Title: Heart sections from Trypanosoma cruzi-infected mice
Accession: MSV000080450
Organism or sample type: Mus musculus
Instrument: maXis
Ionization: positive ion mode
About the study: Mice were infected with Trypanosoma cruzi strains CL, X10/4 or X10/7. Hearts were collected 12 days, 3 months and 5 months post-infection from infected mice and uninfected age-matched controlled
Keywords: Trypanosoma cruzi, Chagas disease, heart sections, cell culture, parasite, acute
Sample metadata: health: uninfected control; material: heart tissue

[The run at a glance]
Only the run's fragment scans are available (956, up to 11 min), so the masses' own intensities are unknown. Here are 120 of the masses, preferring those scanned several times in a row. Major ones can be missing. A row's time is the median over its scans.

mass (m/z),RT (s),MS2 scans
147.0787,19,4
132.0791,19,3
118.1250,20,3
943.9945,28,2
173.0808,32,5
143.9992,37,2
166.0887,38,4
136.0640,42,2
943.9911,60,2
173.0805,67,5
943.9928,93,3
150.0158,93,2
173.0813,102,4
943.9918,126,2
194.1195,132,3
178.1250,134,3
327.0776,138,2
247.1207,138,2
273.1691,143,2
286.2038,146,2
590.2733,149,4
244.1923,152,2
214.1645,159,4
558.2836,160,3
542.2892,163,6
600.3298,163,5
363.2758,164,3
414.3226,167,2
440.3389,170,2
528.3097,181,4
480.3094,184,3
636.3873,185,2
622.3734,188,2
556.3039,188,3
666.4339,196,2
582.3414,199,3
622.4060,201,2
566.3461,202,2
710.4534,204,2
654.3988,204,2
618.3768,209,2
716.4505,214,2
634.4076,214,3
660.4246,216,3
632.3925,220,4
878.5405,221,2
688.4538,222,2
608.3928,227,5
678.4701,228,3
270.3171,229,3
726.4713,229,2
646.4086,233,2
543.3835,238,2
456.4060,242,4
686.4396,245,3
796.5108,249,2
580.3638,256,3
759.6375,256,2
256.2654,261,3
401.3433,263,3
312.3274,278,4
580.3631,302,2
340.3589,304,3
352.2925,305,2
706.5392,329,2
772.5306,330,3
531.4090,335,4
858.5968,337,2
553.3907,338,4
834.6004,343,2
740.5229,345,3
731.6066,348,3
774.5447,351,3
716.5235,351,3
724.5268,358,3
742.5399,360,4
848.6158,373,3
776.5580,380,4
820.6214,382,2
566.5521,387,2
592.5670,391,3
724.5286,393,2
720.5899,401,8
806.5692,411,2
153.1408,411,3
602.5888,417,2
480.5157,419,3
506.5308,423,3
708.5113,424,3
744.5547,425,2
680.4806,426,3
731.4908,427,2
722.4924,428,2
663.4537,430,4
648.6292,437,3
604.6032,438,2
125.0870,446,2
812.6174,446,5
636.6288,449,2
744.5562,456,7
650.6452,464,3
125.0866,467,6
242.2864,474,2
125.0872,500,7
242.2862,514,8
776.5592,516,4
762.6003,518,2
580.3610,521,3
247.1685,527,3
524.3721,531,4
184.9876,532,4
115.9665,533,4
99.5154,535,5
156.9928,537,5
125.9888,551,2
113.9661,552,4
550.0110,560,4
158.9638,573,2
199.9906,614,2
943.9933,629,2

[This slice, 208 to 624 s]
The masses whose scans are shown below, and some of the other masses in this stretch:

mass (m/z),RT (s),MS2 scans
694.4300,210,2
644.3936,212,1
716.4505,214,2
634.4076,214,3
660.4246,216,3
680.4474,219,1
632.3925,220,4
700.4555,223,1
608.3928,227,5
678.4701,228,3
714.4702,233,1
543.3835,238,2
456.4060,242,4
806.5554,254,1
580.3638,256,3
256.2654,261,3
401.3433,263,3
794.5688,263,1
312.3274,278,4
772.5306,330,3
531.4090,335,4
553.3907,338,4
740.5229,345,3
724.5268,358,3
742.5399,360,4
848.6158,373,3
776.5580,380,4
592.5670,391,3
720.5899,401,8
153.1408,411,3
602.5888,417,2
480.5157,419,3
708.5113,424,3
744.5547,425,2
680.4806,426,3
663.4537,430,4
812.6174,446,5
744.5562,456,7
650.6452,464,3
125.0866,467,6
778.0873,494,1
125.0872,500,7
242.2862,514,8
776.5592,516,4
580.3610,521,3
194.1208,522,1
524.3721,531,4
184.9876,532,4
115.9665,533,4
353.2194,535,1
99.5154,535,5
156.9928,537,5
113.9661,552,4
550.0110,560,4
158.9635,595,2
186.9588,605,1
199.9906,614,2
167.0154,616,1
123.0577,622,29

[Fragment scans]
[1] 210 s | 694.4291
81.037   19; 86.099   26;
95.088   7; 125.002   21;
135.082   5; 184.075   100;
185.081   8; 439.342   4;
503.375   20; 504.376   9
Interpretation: Fragments: 503.375 C31H51O5+, 439.342 C26H47O5+, 135.082 C9H11O+. Level 4: C34H64NO11P | [M+H]+.

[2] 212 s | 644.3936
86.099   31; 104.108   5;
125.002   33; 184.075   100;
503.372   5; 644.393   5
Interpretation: The ion is C33H59NO9P+. Class: Glycerophospholipids.

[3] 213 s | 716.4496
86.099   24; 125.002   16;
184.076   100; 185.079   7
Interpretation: The ion is C35H68NNaO10P+. This ion alone may not settle the call.

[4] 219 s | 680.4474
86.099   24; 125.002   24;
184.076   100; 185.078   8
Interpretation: The ion is C34H67NO10P+. Class: Glycerophospholipids.

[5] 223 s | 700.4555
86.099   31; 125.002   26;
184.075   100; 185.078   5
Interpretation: The ion is C35H68NNaO9P+. This ion alone may not settle the call.

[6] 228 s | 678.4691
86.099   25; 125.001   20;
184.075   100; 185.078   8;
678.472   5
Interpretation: The ion is C35H69NO9P+.

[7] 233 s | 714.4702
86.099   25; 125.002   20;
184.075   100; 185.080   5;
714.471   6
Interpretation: The ion is C38H69NO9P+.

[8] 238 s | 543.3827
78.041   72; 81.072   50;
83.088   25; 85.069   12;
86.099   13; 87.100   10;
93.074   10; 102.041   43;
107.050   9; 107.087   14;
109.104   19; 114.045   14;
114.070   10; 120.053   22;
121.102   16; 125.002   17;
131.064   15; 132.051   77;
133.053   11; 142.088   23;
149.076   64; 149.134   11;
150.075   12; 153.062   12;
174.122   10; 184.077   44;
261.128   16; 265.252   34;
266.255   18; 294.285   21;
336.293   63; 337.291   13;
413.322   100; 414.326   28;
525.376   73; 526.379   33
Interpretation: Fragments: 525.376 C29H53N2O4S+, 336.293 C21H38NO2+, 265.252 C18H33O+, 149.076 C5H13N2OS+, 142.088 C7H12NO2+, 121.102 C9H13+. Likely formula C29H54N2O5S ([M+H]+, ion C29H55N2O5S+).

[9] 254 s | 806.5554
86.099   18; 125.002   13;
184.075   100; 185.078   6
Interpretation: The ion is C42H81NO11P+.

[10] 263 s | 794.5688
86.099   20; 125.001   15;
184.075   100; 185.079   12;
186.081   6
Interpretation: The ion is C45H81NO8P+.

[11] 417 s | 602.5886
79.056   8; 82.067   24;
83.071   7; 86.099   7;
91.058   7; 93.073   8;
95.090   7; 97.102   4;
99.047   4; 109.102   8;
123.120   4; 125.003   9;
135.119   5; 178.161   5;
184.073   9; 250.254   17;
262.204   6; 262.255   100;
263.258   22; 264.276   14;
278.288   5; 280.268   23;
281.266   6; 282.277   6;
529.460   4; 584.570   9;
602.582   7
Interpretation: Peaks explained: 282.277 C18H36NO+, 262.255 C18H32N+, 250.254 C17H32N+, 109.102 C8H13+. Likely the lipid Cer 40:2;O2 (C40H77NO3, [M+H-H2O]+).

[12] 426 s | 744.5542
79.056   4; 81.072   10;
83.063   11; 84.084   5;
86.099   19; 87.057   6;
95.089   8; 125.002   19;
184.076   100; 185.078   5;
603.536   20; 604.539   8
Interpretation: The ion is C41H79NO8P+. Class: Glycerophospholipids. This scan alone may not settle the call.

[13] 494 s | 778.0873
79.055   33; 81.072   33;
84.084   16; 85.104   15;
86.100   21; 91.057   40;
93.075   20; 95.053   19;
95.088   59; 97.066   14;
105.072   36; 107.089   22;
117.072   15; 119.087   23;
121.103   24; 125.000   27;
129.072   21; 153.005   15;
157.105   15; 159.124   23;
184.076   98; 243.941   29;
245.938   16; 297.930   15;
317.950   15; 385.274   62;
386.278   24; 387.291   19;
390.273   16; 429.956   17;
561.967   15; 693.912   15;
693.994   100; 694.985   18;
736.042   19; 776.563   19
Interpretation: Mass differences fit C3H6 to 736.042. By mass alone: 97.066 C6H9O+, 79.055 C6H7+.

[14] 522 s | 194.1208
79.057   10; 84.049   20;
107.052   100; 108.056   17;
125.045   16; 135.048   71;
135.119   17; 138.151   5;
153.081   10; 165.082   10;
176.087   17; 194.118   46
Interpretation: Candidate ion formulas, none certain: C8H20NO2S+ 0.28. Mass differences fit C3H9N to 135.048.

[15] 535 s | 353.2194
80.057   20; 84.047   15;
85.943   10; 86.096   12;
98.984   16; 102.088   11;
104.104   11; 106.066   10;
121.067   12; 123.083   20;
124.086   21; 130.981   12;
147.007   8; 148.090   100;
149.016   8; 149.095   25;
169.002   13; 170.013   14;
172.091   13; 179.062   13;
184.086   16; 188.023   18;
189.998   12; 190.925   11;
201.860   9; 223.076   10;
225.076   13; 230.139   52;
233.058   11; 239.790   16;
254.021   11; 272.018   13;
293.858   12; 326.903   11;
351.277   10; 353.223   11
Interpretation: By mass alone: 106.066 C7H8N+, 86.096 C5H12N+.

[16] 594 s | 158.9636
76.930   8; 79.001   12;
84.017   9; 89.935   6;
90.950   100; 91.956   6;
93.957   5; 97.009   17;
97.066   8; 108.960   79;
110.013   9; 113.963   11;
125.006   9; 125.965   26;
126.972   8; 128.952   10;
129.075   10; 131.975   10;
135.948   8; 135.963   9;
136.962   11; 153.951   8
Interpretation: Likely salt cluster ion.

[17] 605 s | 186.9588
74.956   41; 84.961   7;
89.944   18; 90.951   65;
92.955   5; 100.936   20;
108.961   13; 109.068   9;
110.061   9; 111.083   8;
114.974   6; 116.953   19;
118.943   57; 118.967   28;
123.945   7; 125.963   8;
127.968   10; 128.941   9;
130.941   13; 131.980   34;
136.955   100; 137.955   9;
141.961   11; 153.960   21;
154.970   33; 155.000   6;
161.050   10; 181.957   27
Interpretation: Likely inorganic or metal-containing ion. This scan alone may not settle the call.

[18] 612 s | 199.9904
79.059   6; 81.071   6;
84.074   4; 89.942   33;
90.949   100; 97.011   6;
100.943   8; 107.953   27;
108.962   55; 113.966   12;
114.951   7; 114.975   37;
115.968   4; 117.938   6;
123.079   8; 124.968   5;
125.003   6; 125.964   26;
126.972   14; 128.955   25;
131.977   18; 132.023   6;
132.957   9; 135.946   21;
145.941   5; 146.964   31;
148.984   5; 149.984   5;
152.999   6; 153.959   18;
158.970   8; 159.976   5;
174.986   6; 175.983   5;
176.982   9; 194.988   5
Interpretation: Likely inorganic or metal-containing ion.

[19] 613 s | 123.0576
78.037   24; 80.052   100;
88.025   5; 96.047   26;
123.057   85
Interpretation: Mass differences fit HCN to 96.047, HNCO to 80.052, CH3NO to 78.037.

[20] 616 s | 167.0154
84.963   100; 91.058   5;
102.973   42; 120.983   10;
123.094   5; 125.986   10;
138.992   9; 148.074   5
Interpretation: Likely inorganic or metal-containing ion.

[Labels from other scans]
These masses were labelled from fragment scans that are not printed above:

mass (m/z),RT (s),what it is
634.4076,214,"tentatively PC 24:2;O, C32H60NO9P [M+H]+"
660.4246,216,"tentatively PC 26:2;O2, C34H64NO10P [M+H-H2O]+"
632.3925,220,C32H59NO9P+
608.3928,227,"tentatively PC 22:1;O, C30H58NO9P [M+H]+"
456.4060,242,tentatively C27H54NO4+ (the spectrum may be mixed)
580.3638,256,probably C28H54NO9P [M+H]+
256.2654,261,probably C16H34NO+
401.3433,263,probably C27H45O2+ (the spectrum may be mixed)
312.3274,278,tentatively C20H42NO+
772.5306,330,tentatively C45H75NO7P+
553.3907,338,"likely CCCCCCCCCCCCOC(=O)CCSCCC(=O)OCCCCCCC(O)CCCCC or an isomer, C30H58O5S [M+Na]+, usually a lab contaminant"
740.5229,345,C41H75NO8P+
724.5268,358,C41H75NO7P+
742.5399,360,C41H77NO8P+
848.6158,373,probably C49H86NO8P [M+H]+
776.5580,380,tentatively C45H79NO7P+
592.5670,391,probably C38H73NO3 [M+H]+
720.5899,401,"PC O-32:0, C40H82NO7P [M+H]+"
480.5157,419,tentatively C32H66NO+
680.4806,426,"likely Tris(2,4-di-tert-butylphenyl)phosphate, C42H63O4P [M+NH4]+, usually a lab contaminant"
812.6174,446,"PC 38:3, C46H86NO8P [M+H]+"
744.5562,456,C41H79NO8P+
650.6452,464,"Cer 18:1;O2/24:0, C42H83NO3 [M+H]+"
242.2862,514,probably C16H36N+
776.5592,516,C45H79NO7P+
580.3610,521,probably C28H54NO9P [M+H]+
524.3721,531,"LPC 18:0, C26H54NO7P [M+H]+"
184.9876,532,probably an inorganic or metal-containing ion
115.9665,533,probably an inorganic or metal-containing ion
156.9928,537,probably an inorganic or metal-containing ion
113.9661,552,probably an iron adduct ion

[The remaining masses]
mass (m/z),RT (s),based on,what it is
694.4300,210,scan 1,probably C34H64NO11P [M+H]+
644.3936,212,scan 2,C33H59NO9P+
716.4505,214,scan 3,probably C35H68NNaO10P+
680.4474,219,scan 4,C34H67NO10P+
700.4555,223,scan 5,probably C35H68NNaO9P+
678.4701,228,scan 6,C35H69NO9P+
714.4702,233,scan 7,C38H69NO9P+
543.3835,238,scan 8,probably C29H54N2O5S [M+H]+
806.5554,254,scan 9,C42H81NO11P+
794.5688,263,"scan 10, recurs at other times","C45H81NO8P+ (perhaps background, or a peak's tail)"
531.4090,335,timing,"probably [M+H]+ of the molecule that gives 553.3907 (likely CCCCCCCCCCCCOC(=O)CCSCCC(=O)OCCCCCCC(O)CCCCC or an isomer), usually a lab contaminant"
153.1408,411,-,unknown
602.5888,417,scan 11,"likely Cer 40:2;O2, C40H77NO3 [M+H-H2O]+"
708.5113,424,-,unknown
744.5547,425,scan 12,probably C41H79NO8P+
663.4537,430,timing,"probably [M+H]+ of the molecule that gives 680.4806 (likely Tris(2,4-di-tert-butylphenyl)phosphate), usually a lab contaminant"
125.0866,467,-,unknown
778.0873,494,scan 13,unknown
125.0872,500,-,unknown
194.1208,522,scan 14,unknown
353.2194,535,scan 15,unknown
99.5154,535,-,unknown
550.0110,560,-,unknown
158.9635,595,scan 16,probably a salt cluster ion
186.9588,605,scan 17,probably an inorganic or metal-containing ion
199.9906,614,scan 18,probably an inorganic or metal-containing ion
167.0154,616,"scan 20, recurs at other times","probably an inorganic or metal-containing ion (perhaps background, or a peak's tail)"
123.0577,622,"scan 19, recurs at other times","unknown (perhaps background, or a peak's tail)"

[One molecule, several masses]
- At 338 s, 2 masses probably come from one molecule, likely CCCCCCCCCCCCOC(=O)CCSCCC(=O)OCCCCCCC(O)CCCCC or an isomer (C30H58O5S), usually a lab contaminant: 553.3907 [M+Na]+ and 531.4090 [M+H]+.
- At 426 s, 2 masses probably come from one molecule, likely Tris(2,4-di-tert-butylphenyl)phosphate (C42H63O4P), usually a lab contaminant: 680.4806 [M+NH4]+ and 663.4537 [M+H]+.